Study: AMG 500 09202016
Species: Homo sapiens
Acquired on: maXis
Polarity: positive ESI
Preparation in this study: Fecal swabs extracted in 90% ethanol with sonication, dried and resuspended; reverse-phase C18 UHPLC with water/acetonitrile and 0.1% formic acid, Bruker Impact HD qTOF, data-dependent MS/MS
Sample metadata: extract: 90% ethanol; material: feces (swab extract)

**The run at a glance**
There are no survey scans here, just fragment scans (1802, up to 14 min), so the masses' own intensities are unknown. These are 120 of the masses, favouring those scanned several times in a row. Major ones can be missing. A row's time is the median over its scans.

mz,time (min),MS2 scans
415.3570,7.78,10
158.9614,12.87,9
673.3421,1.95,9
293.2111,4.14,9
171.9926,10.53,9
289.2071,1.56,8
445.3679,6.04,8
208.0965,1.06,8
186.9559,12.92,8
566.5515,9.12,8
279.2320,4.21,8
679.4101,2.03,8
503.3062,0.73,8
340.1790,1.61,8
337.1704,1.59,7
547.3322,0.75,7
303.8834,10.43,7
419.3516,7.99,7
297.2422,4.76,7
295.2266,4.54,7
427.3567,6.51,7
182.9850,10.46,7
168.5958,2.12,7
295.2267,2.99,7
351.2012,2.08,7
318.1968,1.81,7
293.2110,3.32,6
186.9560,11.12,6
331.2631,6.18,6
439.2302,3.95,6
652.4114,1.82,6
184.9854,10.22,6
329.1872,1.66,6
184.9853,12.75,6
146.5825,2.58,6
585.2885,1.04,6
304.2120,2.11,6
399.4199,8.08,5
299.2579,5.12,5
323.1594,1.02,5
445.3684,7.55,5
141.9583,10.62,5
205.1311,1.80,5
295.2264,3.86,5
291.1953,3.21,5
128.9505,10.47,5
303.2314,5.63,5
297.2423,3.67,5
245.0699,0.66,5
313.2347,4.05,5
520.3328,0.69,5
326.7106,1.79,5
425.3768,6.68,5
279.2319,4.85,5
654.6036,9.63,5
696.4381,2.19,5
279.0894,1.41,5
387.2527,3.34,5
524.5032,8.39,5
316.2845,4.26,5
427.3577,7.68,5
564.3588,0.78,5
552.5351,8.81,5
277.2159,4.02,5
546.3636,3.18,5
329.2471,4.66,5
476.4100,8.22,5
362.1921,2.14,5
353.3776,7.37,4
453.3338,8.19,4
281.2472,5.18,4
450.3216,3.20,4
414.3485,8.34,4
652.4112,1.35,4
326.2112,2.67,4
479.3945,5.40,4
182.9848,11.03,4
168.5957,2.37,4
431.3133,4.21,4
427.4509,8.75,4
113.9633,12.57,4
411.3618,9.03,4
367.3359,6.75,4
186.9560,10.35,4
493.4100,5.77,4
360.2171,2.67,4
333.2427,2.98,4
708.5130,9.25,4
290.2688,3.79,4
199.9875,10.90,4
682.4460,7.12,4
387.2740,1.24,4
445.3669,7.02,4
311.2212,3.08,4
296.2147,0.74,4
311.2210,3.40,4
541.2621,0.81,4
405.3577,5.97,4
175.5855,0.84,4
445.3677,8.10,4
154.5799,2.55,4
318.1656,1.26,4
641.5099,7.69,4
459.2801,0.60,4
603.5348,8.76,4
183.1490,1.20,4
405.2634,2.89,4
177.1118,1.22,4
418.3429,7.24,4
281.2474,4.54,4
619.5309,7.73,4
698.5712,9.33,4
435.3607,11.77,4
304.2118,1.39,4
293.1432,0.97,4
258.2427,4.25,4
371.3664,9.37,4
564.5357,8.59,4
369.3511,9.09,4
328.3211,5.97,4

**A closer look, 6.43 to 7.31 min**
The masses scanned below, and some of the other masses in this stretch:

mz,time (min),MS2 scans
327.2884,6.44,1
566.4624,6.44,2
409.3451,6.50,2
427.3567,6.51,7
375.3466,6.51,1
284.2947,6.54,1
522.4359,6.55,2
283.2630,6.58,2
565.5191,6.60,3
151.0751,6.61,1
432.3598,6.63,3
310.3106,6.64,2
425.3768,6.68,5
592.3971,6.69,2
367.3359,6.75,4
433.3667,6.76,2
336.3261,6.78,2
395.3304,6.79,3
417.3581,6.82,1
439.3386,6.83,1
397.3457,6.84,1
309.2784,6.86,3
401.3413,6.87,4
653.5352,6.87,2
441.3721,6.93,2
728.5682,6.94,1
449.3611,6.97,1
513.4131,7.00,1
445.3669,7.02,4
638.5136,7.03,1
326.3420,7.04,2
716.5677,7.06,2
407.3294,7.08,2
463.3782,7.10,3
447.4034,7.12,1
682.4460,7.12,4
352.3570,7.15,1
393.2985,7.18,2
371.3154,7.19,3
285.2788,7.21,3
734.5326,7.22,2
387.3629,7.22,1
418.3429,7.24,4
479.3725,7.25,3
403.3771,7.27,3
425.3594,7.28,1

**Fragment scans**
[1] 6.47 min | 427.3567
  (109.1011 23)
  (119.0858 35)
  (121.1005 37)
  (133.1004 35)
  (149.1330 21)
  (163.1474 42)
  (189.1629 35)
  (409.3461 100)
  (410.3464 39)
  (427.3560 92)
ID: Likely formula C29H46O2 ([M+H]+, ion C29H47O2+). Confidence 0.84.
Annotated peaks:
109.1011 C8H13+
119.0858 C9H11+
121.1005 C9H13+
133.1004 C10H13+
149.1330 C11H17+
163.1474 C12H19+
189.1629 C14H21+
409.3461 C29H45O+ loss of H2O
427.3560 precursor
Ranked candidates for C29H46O2 [M+H]+:
CC1(C)CCC2(O)CCC3(C)C(=CCC4C5(C)CCC(=O)C(C)(C)C5CCC43C)C2C1 (16%)
CC1(O)CCC2(C)CC=C3C(C)(CCC4C3(C)CCC3C(C)(C)C(=O)CCC34C)C2C1 (11%)
CC1(C)CCC23CCC4(C)C(CCC5C6(C)CCC(=O)C(C)(C)C6CCC54C)C2C1O3 (10%)
C=C(C)C1CCC2(C)C1CCC1(C)C2CCC2C3(C)CCC(O)C(=C)C3C(O)CC21C (6%)
CC1C(=O)CCC2(C)C1CCC1(C)C2CCC2C3C4OCC3(CCC4(C)C)CCC21C (3%)
something else (54%)

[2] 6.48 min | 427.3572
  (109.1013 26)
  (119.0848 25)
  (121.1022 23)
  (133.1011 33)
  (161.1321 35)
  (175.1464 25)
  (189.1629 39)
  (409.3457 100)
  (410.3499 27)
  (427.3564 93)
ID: The ion is C29H47O2+. Confidence 1.00.
Annotated peaks:
109.1013 C8H13+
119.0848 C9H11+
133.1011 C10H13+
161.1321 C12H17+
189.1629 C14H21+
409.3457 C29H45O+ loss of H2O
427.3564 precursor

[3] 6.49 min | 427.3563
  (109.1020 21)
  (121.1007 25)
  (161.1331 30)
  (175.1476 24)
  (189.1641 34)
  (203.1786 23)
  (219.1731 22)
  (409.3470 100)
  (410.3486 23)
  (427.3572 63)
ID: The ion is C29H47O2+. Confidence 1.00.
Annotated peaks:
121.1007 C9H13+
161.1331 C12H17+
175.1476 C13H19+
189.1641 C14H21+
203.1786 C15H23+
219.1731 C15H23O+
409.3470 C29H45O+ loss of H2O
427.3572 precursor

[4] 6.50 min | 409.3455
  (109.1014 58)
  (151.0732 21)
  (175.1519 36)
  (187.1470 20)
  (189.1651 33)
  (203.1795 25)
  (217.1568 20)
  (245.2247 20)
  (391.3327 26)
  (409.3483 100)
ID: By mass alone: 109.1014 C8H13+.

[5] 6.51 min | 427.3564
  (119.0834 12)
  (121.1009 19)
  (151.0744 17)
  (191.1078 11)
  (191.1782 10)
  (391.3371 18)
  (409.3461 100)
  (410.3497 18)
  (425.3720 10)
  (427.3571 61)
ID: The ion is C29H47O2+. Confidence 0.99.
Annotated peaks:
121.1009 C9H13+
151.0744 C9H11O2+
191.1782 C14H23+
409.3461 C29H45O+ loss of H2O
427.3571 precursor

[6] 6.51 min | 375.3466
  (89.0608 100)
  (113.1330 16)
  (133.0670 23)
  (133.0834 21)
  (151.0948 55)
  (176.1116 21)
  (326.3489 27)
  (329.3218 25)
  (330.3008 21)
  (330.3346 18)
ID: Likely formula C22H46O4 ([M+H]+, ion C22H47O4+). Some main peaks are unassigned, so the spectrum may be mixed.

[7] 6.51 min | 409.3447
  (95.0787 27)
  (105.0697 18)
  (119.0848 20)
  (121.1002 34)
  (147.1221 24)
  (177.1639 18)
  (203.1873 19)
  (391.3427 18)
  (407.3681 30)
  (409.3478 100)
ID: The ion is C29H45O+. This scan alone may not settle the call.

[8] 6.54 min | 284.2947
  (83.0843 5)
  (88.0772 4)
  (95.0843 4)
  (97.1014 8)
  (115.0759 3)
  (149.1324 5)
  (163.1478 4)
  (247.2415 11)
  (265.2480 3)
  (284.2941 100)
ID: Ion formula probably C18H38NO+.

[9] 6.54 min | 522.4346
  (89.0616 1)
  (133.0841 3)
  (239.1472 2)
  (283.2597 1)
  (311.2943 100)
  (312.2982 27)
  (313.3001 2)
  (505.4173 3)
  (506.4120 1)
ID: The ion is C28H60NO7+. Some main peaks are unassigned, so the spectrum may be mixed.

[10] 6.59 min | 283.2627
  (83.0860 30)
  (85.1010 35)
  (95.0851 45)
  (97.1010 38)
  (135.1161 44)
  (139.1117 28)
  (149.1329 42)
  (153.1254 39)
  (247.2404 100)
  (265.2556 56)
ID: The ion is C18H35O2+. Possibly formed in the source. Confidence 1.00.
Annotated peaks:
83.0860 C6H11+
85.1010 C6H13+
95.0851 C7H11+
97.1010 C7H13+
135.1161 C10H15+
139.1117 C9H15O+
149.1329 C11H17+

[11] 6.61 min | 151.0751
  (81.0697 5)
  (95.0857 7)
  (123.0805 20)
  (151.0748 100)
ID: Likely formula C9H10O2 ([M+H]+, ion C9H11O2+). Confidence 0.90.
Annotated peaks:
81.0697 C6H9+ loss of C3H2O2
95.0857 C7H11+ loss of C2O2
123.0805 C8H11O+ loss of CO
151.0748 precursor
Ranked candidates for C9H10O2 [M+H]+:
3-methyl-5,6-dihydro-4H-1-benzofuran-2-one, CC1=C2CCCC=C2OC1=O (20%)
6a-methyl-3,6-dihydro-2H-pentalene-1,5-dione, CC12CC(=O)C=C1CCC2=O (13%)
spiro[4.4]non-2-ene-1,4-dione, O=C1C=CC(=O)C12CCCC2 (6%)
something else (61%)

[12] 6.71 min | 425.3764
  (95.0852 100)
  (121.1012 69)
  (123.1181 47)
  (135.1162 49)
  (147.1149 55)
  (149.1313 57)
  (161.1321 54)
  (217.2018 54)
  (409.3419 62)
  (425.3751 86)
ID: The ion is C30H49O+.

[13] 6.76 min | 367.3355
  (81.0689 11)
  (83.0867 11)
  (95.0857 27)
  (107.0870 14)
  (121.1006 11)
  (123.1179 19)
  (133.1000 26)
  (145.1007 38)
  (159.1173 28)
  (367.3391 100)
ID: By mass alone: 145.1007 C11H13+, 121.1006 C9H13+, 95.0857 C7H11+.

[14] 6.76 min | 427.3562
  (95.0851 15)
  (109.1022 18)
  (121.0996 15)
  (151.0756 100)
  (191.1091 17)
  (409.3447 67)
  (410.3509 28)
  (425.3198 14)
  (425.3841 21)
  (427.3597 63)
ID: Losses from the precursor: H2O to 409.3447. Ranked ion formulas (unconfirmed): C29H47O2+ 0.81. Under C29H47O2+: fragments: 409.3447 C29H45O+, 151.0756 C9H11O2+, 95.0851 C7H11+.

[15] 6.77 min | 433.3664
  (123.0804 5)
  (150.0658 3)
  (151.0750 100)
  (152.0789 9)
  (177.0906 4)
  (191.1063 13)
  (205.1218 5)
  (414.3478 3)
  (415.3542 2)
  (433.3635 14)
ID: Likely formula C28H48O3 ([M+H]+, ion C28H49O3+). Confidence 0.96.
Annotated peaks:
123.0804 C8H11O+
151.0750 C9H11O2+
191.1063 C12H15O2+
205.1218 C13H17O2+
433.3635 precursor

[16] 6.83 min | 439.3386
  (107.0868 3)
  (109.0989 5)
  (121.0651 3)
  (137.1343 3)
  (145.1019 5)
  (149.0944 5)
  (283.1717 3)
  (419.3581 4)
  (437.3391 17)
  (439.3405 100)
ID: Ion formula probably C24H48NaO5+. This ion alone may not settle the call.

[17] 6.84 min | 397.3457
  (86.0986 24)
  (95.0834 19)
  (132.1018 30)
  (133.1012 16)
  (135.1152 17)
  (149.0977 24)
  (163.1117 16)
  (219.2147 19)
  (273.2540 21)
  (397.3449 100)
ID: Ion formula probably C28H45O+. Some main peaks are unassigned, so the spectrum may be mixed.

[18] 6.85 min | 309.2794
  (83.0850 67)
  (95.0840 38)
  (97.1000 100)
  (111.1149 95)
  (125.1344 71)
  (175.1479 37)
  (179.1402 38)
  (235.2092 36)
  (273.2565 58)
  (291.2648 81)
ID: The ion is C20H37O2+. Some main peaks are unassigned, so the spectrum may be mixed.

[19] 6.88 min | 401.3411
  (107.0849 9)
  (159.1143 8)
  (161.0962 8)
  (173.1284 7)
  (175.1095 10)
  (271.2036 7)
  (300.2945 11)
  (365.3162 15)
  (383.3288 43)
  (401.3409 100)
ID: The ion is C27H45O2+.

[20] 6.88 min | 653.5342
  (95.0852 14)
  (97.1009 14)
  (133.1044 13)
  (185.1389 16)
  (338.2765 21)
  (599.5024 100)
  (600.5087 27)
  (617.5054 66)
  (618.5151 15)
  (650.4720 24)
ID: The ion is C39H73O7+.

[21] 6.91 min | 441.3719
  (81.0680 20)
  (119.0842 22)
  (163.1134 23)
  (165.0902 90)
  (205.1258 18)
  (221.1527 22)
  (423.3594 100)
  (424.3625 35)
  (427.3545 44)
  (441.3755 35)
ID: The ion is C30H49O2+.

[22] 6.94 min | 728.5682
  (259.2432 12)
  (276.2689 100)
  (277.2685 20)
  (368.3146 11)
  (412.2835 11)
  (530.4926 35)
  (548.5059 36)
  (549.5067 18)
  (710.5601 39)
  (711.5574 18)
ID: Losses from the precursor: C6H12O6 to 548.5059.

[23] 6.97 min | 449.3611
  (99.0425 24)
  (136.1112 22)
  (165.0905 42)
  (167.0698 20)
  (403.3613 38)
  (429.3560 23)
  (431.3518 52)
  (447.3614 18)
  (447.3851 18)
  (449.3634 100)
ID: No confident match or formula.

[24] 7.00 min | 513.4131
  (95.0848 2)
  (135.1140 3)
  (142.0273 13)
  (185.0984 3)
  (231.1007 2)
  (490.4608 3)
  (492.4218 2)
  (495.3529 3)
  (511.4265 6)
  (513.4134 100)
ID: Ion formula probably C28H58NaO6+. This ion alone may not settle the call.

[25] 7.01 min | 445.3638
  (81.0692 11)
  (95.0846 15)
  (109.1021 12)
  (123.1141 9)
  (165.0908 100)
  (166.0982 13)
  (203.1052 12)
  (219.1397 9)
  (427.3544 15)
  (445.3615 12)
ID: By mass alone: 165.0908 C10H13O2+, 81.0692 C6H9+.

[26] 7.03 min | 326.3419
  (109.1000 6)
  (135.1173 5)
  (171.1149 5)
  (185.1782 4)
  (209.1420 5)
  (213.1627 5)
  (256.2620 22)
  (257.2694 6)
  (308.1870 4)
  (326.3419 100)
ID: Ion formula probably C21H44NO+.

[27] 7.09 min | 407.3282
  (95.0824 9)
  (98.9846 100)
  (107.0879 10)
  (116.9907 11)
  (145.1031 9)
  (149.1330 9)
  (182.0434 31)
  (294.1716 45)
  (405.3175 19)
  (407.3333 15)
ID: Ion formula probably C22H48O4P+. This scan alone may not settle the call.

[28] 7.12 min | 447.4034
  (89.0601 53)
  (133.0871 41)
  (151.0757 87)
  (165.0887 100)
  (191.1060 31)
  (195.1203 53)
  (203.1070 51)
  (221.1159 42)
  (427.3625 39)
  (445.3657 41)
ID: Ion formula probably C26H55O5+. This scan alone may not settle the call.

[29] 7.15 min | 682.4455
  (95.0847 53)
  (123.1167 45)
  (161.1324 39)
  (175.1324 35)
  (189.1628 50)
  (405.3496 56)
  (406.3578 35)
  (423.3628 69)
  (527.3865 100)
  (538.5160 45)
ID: Ion formula probably C44H60NO5+. Confidence 0.58.
Annotated peaks:
95.0847 C7H11+
123.1167 C9H15+
161.1324 C12H17+
175.1324 C9H19O3+
189.1628 C14H21+
405.3496 C30H45+
406.3578 C30H46+•
423.3628 C30H47O+
527.3865 C37H51O2+

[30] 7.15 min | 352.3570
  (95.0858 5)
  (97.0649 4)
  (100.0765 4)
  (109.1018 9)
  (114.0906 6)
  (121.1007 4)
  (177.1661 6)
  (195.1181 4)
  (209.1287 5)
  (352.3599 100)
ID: By mass alone: 121.1007 C9H13+, 97.0649 C6H9O+, 95.0858 C7H11+.

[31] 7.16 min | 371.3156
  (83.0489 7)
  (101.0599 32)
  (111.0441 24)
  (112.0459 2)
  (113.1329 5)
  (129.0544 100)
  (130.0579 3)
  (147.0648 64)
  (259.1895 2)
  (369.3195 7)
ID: [M+H]+ of C22H42O4. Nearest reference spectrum Di(2-ethylhexyl) adipate, CCCCC(CC)COC(=O)CCCCC(=O)OCC(CC)CCCC; the fit is partial, so an isomer is as likely.
Annotated peaks:
101.0599 C5H9O2+
111.0441 C6H7O2+
129.0544 C6H9O3+
147.0648 C6H11O4+
259.1895 C14H27O4+

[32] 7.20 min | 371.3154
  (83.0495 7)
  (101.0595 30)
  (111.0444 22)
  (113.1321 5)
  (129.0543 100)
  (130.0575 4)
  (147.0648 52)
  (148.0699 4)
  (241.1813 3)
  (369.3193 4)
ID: [M+H]+ of C22H42O4. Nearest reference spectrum Di(2-ethylhexyl) adipate, CCCCC(CC)COC(=O)CCCCC(=O)OCC(CC)CCCC; the fit is partial, so an isomer is as likely.
Annotated peaks:
101.0595 C5H9O2+
111.0444 C6H7O2+
129.0543 C6H9O3+
147.0648 C6H11O4+

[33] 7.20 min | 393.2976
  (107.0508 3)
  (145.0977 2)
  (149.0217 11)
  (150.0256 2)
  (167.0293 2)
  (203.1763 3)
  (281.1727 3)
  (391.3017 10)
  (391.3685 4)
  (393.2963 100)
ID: Comes out with scan 31, and together they fit one molecule, C22H42O4, as [M+H]+ there and [M+Na]+ here. That would make the ion C22H42NaO4+.

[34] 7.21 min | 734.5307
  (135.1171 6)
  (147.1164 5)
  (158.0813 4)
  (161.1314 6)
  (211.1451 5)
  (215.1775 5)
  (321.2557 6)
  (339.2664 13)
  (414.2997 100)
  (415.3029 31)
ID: [M+H]+ of C46H71NO6; a weak lead is CCC=CCC=CCC=CCC=CCC=CCCCC(=O)OC1CCC2(C)C(CCC3C2CC(O)C2(C)C(C(C)CCC(=O)NCC(=O)O)CCC32)C1 or something close to it. Confidence 0.53.
Annotated peaks:
135.1171 C10H15+
147.1164 C11H15+
158.0813 C7H12NO3+
161.1314 C12H17+
339.2664 C24H35O+
414.2997 C26H40NO3+

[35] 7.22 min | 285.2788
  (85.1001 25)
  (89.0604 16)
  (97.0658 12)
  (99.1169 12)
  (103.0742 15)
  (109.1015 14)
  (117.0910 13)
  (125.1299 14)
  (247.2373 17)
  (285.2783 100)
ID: The ion is C18H37O2+.

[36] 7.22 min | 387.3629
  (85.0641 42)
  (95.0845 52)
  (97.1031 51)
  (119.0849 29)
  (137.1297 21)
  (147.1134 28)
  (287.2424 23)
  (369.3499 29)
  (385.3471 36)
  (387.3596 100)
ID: Ion formula probably C27H47O+. This scan alone may not settle the call.

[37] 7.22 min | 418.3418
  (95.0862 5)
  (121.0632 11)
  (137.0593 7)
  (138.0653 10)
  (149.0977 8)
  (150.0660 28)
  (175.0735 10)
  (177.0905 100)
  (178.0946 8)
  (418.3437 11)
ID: Ranked ion formulas (unconfirmed): C25H44N3O2+ 0.34.

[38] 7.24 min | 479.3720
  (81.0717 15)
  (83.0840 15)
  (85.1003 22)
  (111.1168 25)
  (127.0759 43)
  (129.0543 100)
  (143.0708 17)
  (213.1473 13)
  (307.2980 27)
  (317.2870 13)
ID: Ion formula probably C29H51O5+. Confidence 0.83.
Annotated peaks:
85.1003 C6H13+
111.1168 C8H15+
127.0759 C7H11O2+
129.0543 C6H9O3+
143.0708 C7H11O3+
213.1473 C12H21O3+
307.2980 C21H39O+

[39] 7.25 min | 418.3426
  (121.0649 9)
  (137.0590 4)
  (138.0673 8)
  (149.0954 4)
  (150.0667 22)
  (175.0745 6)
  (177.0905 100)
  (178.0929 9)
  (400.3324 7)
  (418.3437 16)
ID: Formula only (level 4): C25H43N3O2, [M+H]+.
Annotated peaks:
121.0649 C8H9O+
137.0590 C8H9O2+
149.0954 C10H13O+
150.0667 C7H8N3O+
175.0745 C11H11O2+
177.0905 C11H13O2+
400.3324 C25H42N3O+ loss of H2O
418.3437 precursor

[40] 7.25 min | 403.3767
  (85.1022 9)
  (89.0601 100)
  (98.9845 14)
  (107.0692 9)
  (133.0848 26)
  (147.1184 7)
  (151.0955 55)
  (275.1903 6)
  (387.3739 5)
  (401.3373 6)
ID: Likely formula C24H50O4 ([M+H]+, ion C24H51O4+). This scan alone may not settle the call. Confidence 0.81.
Annotated peaks:
107.0692 C4H11O3+
151.0955 C6H15O4+
Ranked candidates for C24H50O4 [M+H]+:
2-[2-(2-octadecoxyethoxy)ethoxy]ethanol, CCCCCCCCCCCCCCCCCCOCCOCCOCCO (31%)
something else (69%)

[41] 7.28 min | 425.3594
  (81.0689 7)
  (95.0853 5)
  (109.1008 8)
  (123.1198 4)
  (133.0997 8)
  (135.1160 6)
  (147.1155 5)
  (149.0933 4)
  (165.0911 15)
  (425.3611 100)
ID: Comes out with scan 40, and the two masses fit one molecule, C24H50O4, as [M+H]+ there and [M+Na]+ here. Going by this scan only: By mass alone: 165.0911 C10H13O2+, 135.1160 C10H15+, 109.1008 C8H13+, 95.0853 C7H11+.

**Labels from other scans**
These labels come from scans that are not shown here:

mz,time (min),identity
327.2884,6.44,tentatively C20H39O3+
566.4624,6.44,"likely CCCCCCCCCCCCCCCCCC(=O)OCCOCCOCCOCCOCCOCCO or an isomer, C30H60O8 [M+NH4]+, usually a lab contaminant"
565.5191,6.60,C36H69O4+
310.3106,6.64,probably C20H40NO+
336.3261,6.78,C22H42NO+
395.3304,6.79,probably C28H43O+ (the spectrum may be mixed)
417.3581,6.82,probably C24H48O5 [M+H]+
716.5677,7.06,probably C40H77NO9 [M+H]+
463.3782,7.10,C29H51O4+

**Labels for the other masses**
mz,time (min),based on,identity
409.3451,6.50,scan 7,probably C29H45O+
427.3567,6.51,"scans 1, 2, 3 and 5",probably C29H46O2 [M+H]+
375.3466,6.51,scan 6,probably C22H46O4 [M+H]+ (the spectrum may be mixed)
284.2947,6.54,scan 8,tentatively C18H38NO+
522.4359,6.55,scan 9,"probably C28H60NO7+ (the spectrum may be mixed), in a PEG-type series, so probably a contaminant"
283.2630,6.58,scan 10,C18H35O2+
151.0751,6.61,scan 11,probably C9H10O2 [M+H]+
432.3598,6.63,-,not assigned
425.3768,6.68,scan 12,probably C30H49O+
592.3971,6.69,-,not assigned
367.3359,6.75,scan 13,not assigned
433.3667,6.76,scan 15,probably C28H48O3 [M+H]+
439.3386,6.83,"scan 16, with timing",probably [M+Na]+ of the molecule that gives 417.3581 (C24H48O5)
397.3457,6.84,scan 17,tentatively C28H45O+ (the spectrum may be mixed)
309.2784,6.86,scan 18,probably C20H37O2+ (the spectrum may be mixed)
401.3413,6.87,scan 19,probably C27H45O2+
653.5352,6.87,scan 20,probably C39H73O7+
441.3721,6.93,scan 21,probably C30H49O2+
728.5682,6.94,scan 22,not assigned
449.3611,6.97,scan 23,not assigned
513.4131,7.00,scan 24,tentatively C28H58NaO6+
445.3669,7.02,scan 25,not assigned
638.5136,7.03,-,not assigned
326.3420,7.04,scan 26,tentatively C21H44NO+
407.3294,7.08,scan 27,tentatively C22H48O4P+
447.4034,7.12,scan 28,tentatively C26H55O5+
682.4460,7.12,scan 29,tentatively C44H60NO5+
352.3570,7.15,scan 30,not assigned
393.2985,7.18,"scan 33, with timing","probably [M+Na]+ of the molecule that gives 371.3154 (tentatively Di(2-ethylhexyl) adipate or an isomer), usually a lab contaminant"
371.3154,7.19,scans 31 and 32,"tentatively Di(2-ethylhexyl) adipate or an isomer, C22H42O4 [M+H]+, usually a lab contaminant"
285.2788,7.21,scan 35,probably C18H37O2+
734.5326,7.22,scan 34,"tentatively CCC=CCC=CCC=CCC=CCC=CCCCC(=O)OC1CCC2(C)C(CCC3C2CC(O)C2(C)C(C(C)CCC(=O)NCC(=O)O)CCC32)C1 or an isomer, C46H71NO6 [M+H]+"
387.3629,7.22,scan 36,tentatively C27H47O+
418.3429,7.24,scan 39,probably C25H43N3O2 [M+H]+
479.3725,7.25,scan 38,tentatively C29H51O5+
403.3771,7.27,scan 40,probably C24H50O4 [M+H]+
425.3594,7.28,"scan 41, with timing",probably [M+Na]+ of the molecule that gives 403.3771 (C24H50O4)

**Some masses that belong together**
- At 6.82 min, 2 masses probably come from one molecule, C24H48O5: 417.3581 [M+H]+ and 439.3386 [M+Na]+.
- At 7.19 min, 2 masses probably come from one molecule, tentatively Di(2-ethylhexyl) adipate or an isomer (C22H42O4), usually a lab contaminant: 371.3154 [M+H]+ and 393.2985 [M+Na]+.
- At 7.27 min, 2 masses probably come from one molecule, C24H50O4: 403.3771 [M+H]+ and 425.3594 [M+Na]+.